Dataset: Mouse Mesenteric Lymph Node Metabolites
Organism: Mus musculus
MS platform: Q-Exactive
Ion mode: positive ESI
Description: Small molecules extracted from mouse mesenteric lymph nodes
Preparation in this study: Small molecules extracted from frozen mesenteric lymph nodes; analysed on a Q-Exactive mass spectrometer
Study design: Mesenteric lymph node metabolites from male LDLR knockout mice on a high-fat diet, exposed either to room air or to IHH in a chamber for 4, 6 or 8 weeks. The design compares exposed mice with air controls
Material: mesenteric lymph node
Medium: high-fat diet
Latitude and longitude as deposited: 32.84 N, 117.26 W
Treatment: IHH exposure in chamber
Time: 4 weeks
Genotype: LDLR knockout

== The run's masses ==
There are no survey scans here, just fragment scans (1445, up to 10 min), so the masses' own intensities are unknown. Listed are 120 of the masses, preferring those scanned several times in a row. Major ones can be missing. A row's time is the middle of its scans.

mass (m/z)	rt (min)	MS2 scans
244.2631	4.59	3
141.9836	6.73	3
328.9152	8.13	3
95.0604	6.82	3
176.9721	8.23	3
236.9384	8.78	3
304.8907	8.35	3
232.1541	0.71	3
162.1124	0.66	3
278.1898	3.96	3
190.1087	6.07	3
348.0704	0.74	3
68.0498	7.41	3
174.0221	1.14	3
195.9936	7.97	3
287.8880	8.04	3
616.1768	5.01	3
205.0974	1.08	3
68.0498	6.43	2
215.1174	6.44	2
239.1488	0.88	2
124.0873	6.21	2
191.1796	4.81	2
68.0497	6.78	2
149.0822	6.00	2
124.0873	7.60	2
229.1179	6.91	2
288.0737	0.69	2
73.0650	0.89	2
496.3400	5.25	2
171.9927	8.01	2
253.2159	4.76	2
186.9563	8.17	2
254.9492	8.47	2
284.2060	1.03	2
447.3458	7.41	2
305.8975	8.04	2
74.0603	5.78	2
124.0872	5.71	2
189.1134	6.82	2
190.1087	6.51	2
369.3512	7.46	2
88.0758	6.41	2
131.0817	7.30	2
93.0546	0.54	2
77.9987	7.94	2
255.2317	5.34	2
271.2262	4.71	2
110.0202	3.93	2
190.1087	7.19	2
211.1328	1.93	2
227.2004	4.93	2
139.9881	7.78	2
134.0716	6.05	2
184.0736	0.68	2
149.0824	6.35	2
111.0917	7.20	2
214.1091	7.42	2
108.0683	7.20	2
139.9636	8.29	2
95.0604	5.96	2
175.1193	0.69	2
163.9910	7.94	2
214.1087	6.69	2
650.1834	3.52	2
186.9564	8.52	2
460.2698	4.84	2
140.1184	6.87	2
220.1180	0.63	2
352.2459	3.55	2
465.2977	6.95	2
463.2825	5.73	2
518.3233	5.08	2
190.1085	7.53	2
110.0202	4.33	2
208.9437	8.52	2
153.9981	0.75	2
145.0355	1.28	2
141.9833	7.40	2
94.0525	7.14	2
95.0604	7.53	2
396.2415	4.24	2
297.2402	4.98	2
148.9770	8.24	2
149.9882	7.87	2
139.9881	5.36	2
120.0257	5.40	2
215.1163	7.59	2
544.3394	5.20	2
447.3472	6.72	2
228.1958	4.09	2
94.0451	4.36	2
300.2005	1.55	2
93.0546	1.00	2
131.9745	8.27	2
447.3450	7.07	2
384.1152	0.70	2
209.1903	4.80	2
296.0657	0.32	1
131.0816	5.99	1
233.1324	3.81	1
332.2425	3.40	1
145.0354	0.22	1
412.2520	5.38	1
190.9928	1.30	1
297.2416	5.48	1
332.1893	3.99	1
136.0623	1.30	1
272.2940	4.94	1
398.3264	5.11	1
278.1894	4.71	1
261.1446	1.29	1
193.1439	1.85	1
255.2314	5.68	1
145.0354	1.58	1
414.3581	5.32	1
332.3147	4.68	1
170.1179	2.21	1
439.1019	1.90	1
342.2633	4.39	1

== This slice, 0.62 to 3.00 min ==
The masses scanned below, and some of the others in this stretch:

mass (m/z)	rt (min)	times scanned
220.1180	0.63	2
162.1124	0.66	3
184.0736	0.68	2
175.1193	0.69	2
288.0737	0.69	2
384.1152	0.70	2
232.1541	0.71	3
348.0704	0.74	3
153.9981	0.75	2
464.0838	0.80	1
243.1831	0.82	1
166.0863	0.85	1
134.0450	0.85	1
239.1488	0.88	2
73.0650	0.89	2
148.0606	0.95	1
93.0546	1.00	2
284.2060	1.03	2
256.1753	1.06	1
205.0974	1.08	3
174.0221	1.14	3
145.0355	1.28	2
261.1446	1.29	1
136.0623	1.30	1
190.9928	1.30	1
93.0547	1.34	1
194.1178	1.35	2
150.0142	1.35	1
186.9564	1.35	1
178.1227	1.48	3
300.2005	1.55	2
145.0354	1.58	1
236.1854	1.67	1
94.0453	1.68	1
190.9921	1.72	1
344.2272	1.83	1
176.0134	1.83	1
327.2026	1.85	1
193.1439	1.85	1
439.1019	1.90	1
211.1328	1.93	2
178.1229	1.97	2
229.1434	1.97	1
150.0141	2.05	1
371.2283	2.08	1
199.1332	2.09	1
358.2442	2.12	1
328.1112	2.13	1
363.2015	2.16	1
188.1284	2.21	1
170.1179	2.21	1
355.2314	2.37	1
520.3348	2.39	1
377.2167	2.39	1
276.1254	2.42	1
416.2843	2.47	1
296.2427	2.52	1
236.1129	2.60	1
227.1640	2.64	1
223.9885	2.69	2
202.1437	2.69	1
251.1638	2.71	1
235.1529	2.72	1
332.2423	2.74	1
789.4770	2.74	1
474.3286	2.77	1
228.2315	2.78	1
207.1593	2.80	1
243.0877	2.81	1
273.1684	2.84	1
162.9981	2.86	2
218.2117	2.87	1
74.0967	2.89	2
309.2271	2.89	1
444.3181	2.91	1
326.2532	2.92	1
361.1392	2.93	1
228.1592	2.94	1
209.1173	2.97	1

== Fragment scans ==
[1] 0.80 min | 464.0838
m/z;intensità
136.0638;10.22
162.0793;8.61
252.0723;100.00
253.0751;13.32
2-[[9-[(2S,3S,4R,5R)-3,4-dihydroxy-5-(phosphonooxymethyl)oxolan-2-yl]purin-6-yl]amino]butanedioic acid, C14H18N5O11P, [M+H]+, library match (level 2). SMILES C(OP(=O)(O)O)C1OC(n2cnc3c(NC(CC(=O)O)C(=O)O)ncnc32)C(O)C1O

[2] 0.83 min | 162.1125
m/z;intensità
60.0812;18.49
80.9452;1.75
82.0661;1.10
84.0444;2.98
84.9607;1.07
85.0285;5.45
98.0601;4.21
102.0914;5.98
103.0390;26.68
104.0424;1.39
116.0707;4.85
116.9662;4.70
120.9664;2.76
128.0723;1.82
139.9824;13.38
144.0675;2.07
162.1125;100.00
The ion is C7H16NO3+.
Assigned peaks: 60.0812 C3H10N+; 82.0661 C5H8N+; 84.0444 C4H6NO+; 85.0285 C4H5O2+; 98.0601 C5H8NO+; 102.0914 C5H12NO+ (C2H4O2 lost); 103.0390 C4H7O3+ (C3H9N lost); 116.0707 C5H10NO2+ (C2H6O lost); 162.1125 C7H16NO3+ (precursor)

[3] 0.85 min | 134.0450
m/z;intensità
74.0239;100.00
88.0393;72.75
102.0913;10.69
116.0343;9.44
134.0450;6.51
[M+H]+ of C4H7NO4: Aspartic acid, NC(CC(=O)O)C(=O)O.
Possible structures for C4H7NO4 [M+H]+ (probability): Aspartic acid, NC(CC(=O)O)C(=O)O 0.96; other 0.04
Assigned peaks: 74.0239 C2H4NO2+ (C2H4O2 lost); 88.0393 C3H6NO2+ (CH2O2 lost); 116.0343 C4H6NO3+ (H2O lost); 134.0450 C4H8NO4+ (precursor)

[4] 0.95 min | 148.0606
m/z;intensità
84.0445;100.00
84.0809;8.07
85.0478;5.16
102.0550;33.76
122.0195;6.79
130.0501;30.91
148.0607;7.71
Neutral formula C5H9NO4 ([M+H]+); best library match glutamic acid, SMILES NC(CCC(=O)O)C(=O)O.
Assigned peaks: 84.0445 C4H6NO+ (CH2O2 + H2O lost); 102.0550 C4H8NO2+ (CH2O2 lost); 130.0501 C5H8NO3+ (H2O lost); 148.0607 C5H10NO4+ (precursor)

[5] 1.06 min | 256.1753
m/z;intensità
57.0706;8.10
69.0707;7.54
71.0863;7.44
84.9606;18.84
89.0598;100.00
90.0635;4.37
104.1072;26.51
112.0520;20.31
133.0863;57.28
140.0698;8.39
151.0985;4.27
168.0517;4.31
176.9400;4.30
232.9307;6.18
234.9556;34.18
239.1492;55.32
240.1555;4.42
The ion is C10H26NO6+. Likely class: Organooxygen compounds.
Assigned peaks: 57.0706 C4H9+; 69.0707 C5H9+; 71.0863 C5H11+; 89.0598 C4H9O2+; 133.0863 C6H13O3+; 239.1492 C10H23O6+ (NH3 lost)

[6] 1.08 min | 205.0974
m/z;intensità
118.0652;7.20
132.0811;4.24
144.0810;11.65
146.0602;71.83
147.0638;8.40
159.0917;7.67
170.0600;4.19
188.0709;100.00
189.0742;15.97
[M+H]+, C11H12N2O2, NC(Cc1c[nH]c2ccccc12)C(=O)O, Tryptophan [level 2] Alternative with the same formula: O=C(O)CNCc1c[nH]c2ccccc12.
Assigned peaks: 118.0652 C8H8N+ (C3H5NO2 lost); 132.0811 C9H10N+ (C2H3NO2 lost); 144.0810 C10H10N+ (CH3NO2 lost); 146.0602 C9H8NO+ (C2H5NO lost); 159.0917 C10H11N2+ (CH2O2 lost); 170.0600 C11H8NO+ (H2O + NH3 lost); 188.0709 C11H10NO2+ (NH3 lost)

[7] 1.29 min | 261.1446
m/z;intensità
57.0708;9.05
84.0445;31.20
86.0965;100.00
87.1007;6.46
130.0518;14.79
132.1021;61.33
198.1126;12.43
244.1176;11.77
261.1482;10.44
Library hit: gamma-Glutamylleucine; C11H20N2O5; [M+H]+; CC(C)CC(NC(=O)CCC(N)C(=O)O)C(=O)O. Regioisomers cannot be ruled out by MS2.
Assigned peaks: 84.0445 C4H6NO+; 86.0965 C5H12N+; 130.0518 C8H6N2+•; 132.1021 C6H14NO2+; 198.1126 C10H16NO3+ (CH5NO2 lost); 244.1176 C11H18NO5+ (NH3 lost)

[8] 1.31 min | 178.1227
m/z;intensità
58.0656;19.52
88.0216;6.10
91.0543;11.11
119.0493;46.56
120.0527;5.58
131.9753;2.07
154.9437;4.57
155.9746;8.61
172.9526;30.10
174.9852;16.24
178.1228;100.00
The ion is C11H16NO+.
Possible structures for C11H16NO [M]+ (probability): (2-formylphenyl)methyl-trimethylazanium, C[N+](C)(C)Cc1ccccc1C=O 0.28; (3-formylphenyl)methyl-trimethylazanium, C[N+](C)(C)Cc1cccc(C=O)c1 0.22; trimethyl(phenacyl)azanium, C[N+](C)(C)CC(=O)c1ccccc1 0.10; other 0.40
Assigned peaks: 58.0656 C3H8N+; 91.0543 C7H7+ (C4H9NO lost); 119.0493 C8H7O+ (C3H9N lost); 178.1228 C11H16NO+ (precursor)

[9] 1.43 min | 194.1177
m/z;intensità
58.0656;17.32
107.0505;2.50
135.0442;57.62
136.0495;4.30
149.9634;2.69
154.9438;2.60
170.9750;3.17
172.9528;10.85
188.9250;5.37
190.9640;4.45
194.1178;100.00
The ion is C11H16NO2+.
Possible structures for C11H16NO2 [M]+ (probability): (4-carboxyphenyl)methyl-trimethylazanium, C[N+](C)(C)Cc1ccc(C(=O)O)cc1 0.15; C[N+](C)(C)CC(=O)c1ccc(O)cc1 (in silico) 0.07; other 0.78
Assigned peaks: 58.0656 C3H8N+; 135.0442 C8H7O2+ (C3H9N lost); 194.1178 C11H16NO2+ (precursor)

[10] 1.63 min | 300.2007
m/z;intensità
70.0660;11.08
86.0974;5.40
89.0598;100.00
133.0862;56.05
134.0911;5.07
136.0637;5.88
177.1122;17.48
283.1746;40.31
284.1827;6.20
[M+NH4]+ of C12H26O7: Hexaethylene glycol, OCCOCCOCCOCCOCCOCCO.
Possible structures for C12H26O7 [M+NH4]+ (probability): Hexaethylene glycol, OCCOCCOCCOCCOCCOCCO 0.93; other 0.07
Assigned peaks: 89.0598 C4H9O2+ (*CCOCCO); 133.0862 C6H13O3+ (*CCOCCOCCO); 283.1746 C12H27O7+ (NH3 lost)

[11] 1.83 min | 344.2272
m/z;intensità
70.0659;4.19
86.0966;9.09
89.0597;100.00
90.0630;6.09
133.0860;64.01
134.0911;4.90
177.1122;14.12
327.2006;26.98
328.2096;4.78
[M+NH4]+ of C14H30O8: heptaethylene glycol, OCCOCCOCCOCCOCCOCCOCCO.
Possible structures for C14H30O8 [M+NH4]+ (probability): heptaethylene glycol, OCCOCCOCCOCCOCCOCCOCCO 0.96; other 0.04
Assigned peaks: 89.0597 C4H9O2+ (*CCOCCO); 133.0860 C6H13O3+ (*CCOCCOCCO); 177.1122 C8H17O4+ (*CCOCCOCCOCCO); 327.2006 C14H31O8+ (NH3 lost)

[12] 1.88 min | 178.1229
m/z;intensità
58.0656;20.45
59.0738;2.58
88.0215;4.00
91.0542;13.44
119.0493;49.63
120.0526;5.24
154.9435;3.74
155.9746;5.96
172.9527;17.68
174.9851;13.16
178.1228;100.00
The ion is C11H16NO+.
Possible structures for C11H16NO [M]+ (probability): (2-formylphenyl)methyl-trimethylazanium, C[N+](C)(C)Cc1ccccc1C=O 0.28; (3-formylphenyl)methyl-trimethylazanium, C[N+](C)(C)Cc1cccc(C=O)c1 0.22; trimethyl(phenacyl)azanium, C[N+](C)(C)CC(=O)c1ccccc1 0.10; other 0.40
Assigned peaks: 58.0656 C3H8N+; 91.0542 C7H7+ (C4H9NO lost); 119.0493 C8H7O+ (C3H9N lost); 178.1228 C11H16NO+ (precursor)

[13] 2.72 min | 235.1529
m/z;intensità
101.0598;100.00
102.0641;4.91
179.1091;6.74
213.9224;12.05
Tentative composition C11H23O5+. This spectrum alone may not be enough to confirm it.
Assigned peaks: 101.0598 C5H9O2+

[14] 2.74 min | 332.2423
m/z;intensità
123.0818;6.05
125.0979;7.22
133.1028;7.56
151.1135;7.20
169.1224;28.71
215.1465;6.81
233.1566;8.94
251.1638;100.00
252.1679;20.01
Ranked ion formulas (unconfirmed): C17H34NO5+, score 0.34. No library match.

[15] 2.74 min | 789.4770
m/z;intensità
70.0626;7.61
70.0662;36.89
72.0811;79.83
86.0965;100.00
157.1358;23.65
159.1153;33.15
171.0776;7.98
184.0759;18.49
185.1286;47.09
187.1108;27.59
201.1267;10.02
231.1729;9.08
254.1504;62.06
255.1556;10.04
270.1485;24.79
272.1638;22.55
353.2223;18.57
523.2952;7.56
Tentatively CC(C)CC(N)C(=O)NC(C)C(=O)NC(CO)C(=O)NC(C(=O)NC(CO)C(=O)NC(C(=O)NC(C(=O)NC(CC(C)C)C(=O)O)C(C)C)C(C)O)C(C)C or a related isomer (C35H64N8O12, [M+H]+).
Assigned peaks: 70.0662 C4H8N+; 72.0811 C4H10N+; 86.0965 C5H12N+; 171.0776 C7H11N2O3+; 184.0759 C12H10NO+; 185.1286 C9H17N2O2+; 201.1267 C14H17O+; 254.1504 C12H20N3O3+; 270.1485 C17H20NO2+

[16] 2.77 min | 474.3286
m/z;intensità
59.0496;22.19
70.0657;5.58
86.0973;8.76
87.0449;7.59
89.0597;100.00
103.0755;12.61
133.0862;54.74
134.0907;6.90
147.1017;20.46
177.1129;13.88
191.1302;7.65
Likely formula C21H44O10 ([M+NH4]+, ion C21H48NO10+).
Possible structures for C21H44O10 [M+NH4]+ (probability): CCOCCOCCOCCOCCOCCOCCOCCOCCOCCOC 0.12; other 0.88
Assigned peaks: 59.0496 C3H7O+; 87.0449 C4H7O2+; 89.0597 C4H9O2+; 103.0755 C5H11O2+; 133.0862 C6H13O3+; 147.1017 C7H15O3+; 177.1129 C8H17O4+

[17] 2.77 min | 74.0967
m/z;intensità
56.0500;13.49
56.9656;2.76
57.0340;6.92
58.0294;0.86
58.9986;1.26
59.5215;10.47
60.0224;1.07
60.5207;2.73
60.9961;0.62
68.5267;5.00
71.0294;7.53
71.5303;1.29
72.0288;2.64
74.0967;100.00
Tentative composition C4H12N+. May be an in-source fragment.

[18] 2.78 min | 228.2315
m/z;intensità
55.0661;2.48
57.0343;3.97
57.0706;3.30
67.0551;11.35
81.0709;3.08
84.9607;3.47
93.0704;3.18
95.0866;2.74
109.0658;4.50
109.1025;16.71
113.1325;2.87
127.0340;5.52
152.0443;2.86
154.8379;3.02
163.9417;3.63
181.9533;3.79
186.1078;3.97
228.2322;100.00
Tentative composition C14H30NO+.

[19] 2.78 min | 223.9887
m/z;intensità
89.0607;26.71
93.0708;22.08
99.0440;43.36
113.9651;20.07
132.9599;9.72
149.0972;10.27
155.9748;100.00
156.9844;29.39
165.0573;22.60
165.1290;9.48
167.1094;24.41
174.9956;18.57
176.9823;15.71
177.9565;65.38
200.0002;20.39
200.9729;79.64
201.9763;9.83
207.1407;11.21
Likely inorganic or metal-containing ion.

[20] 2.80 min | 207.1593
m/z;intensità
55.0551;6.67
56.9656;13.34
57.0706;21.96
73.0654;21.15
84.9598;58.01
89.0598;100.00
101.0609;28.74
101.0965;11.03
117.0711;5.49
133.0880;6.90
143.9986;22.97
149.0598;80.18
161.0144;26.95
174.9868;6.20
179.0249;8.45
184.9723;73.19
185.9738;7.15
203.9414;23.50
The ion is C10H23O4+. This scan alone may not settle the call. Much of the strong signal is not assigned to this ion.

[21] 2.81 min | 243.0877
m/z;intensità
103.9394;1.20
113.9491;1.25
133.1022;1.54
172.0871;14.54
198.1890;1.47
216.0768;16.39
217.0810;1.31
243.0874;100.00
Likely lumichrome, Cc1cc2nc3[nH]c(=O)[nH]c(=O)c3nc2cc1C (C12H10N4O2, [M+H]+).
Possible structures for C12H10N4O2 [M+H]+ (probability): lumichrome, Cc1cc2nc3[nH]c(=O)[nH]c(=O)c3nc2cc1C 0.86; other 0.14
Assigned peaks: 172.0871 C10H10N3+ (C2HNO2 lost); 216.0768 C11H10N3O2+ (HCN lost); 243.0874 C12H11N4O2+ (precursor)

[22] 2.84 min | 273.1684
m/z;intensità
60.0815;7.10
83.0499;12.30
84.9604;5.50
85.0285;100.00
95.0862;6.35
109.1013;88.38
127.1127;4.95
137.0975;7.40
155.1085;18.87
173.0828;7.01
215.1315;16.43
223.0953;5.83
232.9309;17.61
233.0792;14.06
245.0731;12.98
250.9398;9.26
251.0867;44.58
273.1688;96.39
Small ions: 109.1013 C8H13+, 95.0862 C7H11+, 85.0285 C4H5O2+, 60.0815 C3H10N+. Commonly read as 85.0285 (the acylcarnitine marker), though other structures fit. Formula: undetermined. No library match.

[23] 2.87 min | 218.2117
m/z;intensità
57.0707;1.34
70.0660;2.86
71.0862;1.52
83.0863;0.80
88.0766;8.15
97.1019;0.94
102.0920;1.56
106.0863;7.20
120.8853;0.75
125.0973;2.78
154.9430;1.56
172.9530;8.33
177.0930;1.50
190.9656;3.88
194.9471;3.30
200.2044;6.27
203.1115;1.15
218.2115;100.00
The ion is C12H28NO2+.

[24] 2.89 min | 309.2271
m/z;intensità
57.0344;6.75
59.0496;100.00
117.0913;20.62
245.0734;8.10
Likely formula C15H32O6 ([M+H]+, ion C15H33O6+).
Possible structures for C15H32O6 [M+H]+ (probability): PPG (5), CC(O)COC(C)COC(C)COC(C)COC(C)CO 0.28; CC(O)COCC(C)OC(C)COCC(C)OC(C)CO 0.08; CC(O)COC(C)COCC(C)OCC(C)OCC(C)O 0.04; OCCCOCCCOCCCOCCCOCCCO 0.03; other 0.57
Assigned peaks: 57.0344 C3H5O+; 59.0496 C3H7O+; 117.0913 C6H13O2+

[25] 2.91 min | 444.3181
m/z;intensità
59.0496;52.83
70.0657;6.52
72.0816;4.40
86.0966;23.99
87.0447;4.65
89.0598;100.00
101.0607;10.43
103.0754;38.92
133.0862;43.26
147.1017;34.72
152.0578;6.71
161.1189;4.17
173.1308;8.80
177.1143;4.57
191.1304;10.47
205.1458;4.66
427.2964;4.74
The ion is C20H46NO9+.
Assigned peaks: 59.0496 C3H7O+; 87.0447 C4H7O2+; 89.0598 C4H9O2+; 101.0607 C5H9O2+; 103.0754 C5H11O2+; 133.0862 C6H13O3+; 147.1017 C7H15O3+; 191.1304 C12H17NO+•

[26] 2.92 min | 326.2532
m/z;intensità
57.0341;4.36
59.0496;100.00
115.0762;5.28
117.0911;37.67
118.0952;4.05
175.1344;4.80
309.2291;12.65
Elutes with scan 24, and the two masses fit one molecule, C15H32O6, as [M+H]+ there and [M+NH4]+ here. Likely PPG (5), CC(O)COC(C)COC(C)COC(C)COC(C)CO (C15H32O6, [M+NH4]+).
Possible structures for C15H32O6 [M+NH4]+ (probability): PPG (5), CC(O)COC(C)COC(C)COC(C)COC(C)CO 0.70; OCCCOCCCOCCCOCCCOCCCO 0.09; CC(O)COCC(C)OC(C)COCC(C)OC(C)CO 0.03; other 0.18
Assigned peaks: 57.0341 C3H5O+; 59.0496 C3H7O+; 115.0762 C6H11O2+; 117.0911 C6H13O2+; 309.2291 C15H33O6+ (NH3 lost)

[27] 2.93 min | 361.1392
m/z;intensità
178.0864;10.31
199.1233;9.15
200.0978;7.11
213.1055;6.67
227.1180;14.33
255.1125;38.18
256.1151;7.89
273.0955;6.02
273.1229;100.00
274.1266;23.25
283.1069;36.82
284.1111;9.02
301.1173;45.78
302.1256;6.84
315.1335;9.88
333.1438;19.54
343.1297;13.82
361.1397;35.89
Likely formula C18H20N2O6 ([M+H]+, ion C18H21N2O6+).
Possible structures for C18H20N2O6 [M+H]+ (probability): CC1=C(CCC(=O)O)C(=Cc2[nH]c(C=O)c(C)c2CCC(=O)O)NC1=O (in silico) 0.09; Cc1c(-c2[nH]c(C=O)c(CCC(=O)O)c2C)[nH]c(C=O)c1CCC(=O)O (in silico) 0.03; Cc1c(C=O)[nH]c(-c2[nH]c(C=O)c(C)c2CCC(=O)O)c1CCC(=O)O (in silico) 0.03; other 0.85
Assigned peaks: 178.0864 C10H12NO2+; 199.1233 C13H15N2+; 227.1180 C14H15N2O+; 255.1125 C15H15N2O2+; 273.1229 C15H17N2O3+ (C3H4O3 lost); 283.1069 C16H15N2O3+ (C2H6O3 lost); 301.1173 C16H17N2O4+ (C2H4O2 lost); 315.1335 C17H19N2O4+ (CH2O2 lost); 333.1438 C17H21N2O5+ (CO lost); 343.1297 C18H19N2O5+ (H2O lost); 361.1397 C18H21N2O6+ (precursor)

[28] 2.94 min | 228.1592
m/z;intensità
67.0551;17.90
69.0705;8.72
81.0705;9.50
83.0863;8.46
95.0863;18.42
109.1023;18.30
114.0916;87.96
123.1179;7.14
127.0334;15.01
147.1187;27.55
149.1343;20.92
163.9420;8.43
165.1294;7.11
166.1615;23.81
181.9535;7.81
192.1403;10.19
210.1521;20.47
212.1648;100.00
The ion is C12H22NO3+.

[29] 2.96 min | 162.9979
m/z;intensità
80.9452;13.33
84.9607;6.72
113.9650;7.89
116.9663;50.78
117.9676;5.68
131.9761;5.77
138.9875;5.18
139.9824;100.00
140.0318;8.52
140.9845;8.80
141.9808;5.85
Likely inorganic or metal-containing ion.

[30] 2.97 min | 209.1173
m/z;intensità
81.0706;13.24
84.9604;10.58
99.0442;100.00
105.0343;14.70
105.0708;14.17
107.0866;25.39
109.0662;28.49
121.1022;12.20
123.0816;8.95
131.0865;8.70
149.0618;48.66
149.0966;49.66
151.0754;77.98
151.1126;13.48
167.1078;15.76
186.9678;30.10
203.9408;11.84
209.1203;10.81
The ion is C12H17O3+.
Assigned peaks: 81.0706 C6H9+; 99.0442 C5H7O2+; 105.0343 C7H5O+; 105.0708 C8H9+; 107.0866 C8H11+; 121.1022 C9H13+ (C3H4O3 lost); 123.0816 C8H11O+ (C4H6O2 lost); 131.0865 C10H11+ (C2H6O3 lost); 149.0966 C10H13O+ (C2H4O2 lost); 151.0754 C9H11O2+ (C3H6O lost); 151.1126 C10H15O+ (C2H2O2 lost); 167.1078 C10H15O2+ (C2H2O lost)

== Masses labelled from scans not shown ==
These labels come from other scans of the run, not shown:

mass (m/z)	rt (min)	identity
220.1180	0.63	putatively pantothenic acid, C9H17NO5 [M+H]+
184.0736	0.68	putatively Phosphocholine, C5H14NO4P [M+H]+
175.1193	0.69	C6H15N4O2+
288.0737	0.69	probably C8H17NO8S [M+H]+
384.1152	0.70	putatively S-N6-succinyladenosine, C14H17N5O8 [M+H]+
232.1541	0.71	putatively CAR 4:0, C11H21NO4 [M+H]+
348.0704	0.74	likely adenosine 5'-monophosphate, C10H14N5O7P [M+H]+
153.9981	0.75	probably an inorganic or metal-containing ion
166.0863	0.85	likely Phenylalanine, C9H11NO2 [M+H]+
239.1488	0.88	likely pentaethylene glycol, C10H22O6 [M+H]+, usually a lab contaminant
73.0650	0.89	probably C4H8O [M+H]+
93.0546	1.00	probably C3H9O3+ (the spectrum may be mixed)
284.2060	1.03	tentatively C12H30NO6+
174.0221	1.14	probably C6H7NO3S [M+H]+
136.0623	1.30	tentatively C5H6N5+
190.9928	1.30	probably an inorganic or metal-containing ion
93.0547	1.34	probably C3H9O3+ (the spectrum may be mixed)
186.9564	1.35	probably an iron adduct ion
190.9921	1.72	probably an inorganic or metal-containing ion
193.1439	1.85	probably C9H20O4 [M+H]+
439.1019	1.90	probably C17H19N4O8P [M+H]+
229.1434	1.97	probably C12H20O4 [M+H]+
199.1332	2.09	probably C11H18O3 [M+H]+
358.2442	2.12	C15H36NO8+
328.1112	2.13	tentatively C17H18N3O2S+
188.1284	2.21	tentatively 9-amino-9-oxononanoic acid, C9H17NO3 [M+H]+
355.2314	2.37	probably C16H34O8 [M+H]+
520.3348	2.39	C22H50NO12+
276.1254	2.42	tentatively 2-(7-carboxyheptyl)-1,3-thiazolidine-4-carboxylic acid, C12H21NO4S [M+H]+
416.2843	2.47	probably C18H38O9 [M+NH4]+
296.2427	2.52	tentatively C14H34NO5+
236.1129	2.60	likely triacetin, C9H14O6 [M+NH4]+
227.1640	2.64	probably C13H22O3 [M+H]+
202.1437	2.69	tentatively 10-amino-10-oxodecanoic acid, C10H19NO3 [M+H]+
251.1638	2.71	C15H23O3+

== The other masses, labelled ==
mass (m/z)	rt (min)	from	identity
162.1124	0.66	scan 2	C7H16NO3+
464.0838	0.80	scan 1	putatively 2-[[9-[(2S,3S,4R,5R)-3,4-dihydroxy-5-(phosphonooxymethyl)oxolan-2-yl]purin-6-yl]amino]butanedioic acid, C14H18N5O11P [M+H]+
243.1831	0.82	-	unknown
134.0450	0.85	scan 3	Aspartic acid, C4H7NO4 [M+H]+
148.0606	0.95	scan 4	putatively glutamic acid, C5H9NO4 [M+H]+
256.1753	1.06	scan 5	C10H26NO6+
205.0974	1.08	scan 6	putatively Tryptophan or an isomer, C11H12N2O2 [M+H]+
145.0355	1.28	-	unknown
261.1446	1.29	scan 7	putatively gamma-Glutamylleucine or an isomer, C11H20N2O5 [M+H]+
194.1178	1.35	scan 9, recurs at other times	C11H16NO2+ (perhaps background, or a peak's tail)
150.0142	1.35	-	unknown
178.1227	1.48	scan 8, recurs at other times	C11H16NO+ (perhaps background, or a peak's tail)
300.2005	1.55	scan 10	Hexaethylene glycol, C12H26O7 [M+NH4]+, usually a lab contaminant
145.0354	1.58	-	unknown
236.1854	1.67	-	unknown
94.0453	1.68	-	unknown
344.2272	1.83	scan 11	heptaethylene glycol, C14H30O8 [M+NH4]+, usually a lab contaminant
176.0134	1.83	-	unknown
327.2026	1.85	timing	probably [M+H]+ of the molecule that gives 344.2272 (heptaethylene glycol), usually a lab contaminant
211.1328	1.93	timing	probably [M+H-H2O]+ of the molecule that gives 229.1434 (C12H20O4)
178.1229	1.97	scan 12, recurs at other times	C11H16NO+ (perhaps background, or a peak's tail)
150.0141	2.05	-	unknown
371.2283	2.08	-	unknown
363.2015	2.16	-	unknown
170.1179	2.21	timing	probably [M+H-H2O]+ of the molecule that gives 188.1284 (tentatively 9-amino-9-oxononanoic acid)
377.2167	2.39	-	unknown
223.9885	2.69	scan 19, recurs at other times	probably an inorganic or metal-containing ion (perhaps background, or a peak's tail)
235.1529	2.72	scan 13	tentatively C11H23O5+
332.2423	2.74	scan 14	unknown
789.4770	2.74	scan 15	tentatively CC(C)CC(N)C(=O)NC(C)C(=O)NC(CO)C(=O)NC(C(=O)NC(CO)C(=O)NC(C(=O)NC(C(=O)NC(CC(C)C)C(=O)O)C(C)C)C(C)O)C(C)C or an isomer, C35H64N8O12 [M+H]+
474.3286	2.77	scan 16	probably C21H44O10 [M+NH4]+
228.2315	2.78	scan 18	tentatively C14H30NO+
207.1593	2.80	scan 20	probably C10H23O4+ (the spectrum may be mixed)
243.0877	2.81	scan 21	likely lumichrome, C12H10N4O2 [M+H]+
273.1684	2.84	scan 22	unknown
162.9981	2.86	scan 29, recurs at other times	probably an inorganic or metal-containing ion (perhaps background, or a peak's tail)
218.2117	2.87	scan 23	probably C12H28NO2+
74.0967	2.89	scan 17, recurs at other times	tentatively C4H12N+ (perhaps background, or a peak's tail)
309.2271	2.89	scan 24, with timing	probably [M+H]+ of the molecule that gives 326.2532 (likely PPG (5)), usually a lab contaminant
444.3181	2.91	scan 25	C20H46NO9+
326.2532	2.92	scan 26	likely PPG (5), C15H32O6 [M+NH4]+, usually a lab contaminant
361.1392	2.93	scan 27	probably C18H20N2O6 [M+H]+
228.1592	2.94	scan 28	probably C12H22NO3+
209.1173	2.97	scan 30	C12H17O3+

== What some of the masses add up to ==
- At 1.83 min, 2 masses probably come from one molecule, heptaethylene glycol (C14H30O8), usually a lab contaminant: 344.2272 [M+NH4]+ and 327.2026 [M+H]+.
- At 1.97 min, 2 masses probably come from one molecule, C12H20O4: 229.1434 [M+H]+ and 211.1328 [M+H-H2O]+.
- At 2.21 min, 2 masses probably come from one molecule, tentatively 9-amino-9-oxononanoic acid (C9H17NO3): 188.1284 [M+H]+ and 170.1179 [M+H-H2O]+.
- At 2.92 min, 2 masses probably come from one molecule, likely PPG (5) (C15H32O6), usually a lab contaminant: 326.2532 [M+NH4]+ and 309.2271 [M+H]+.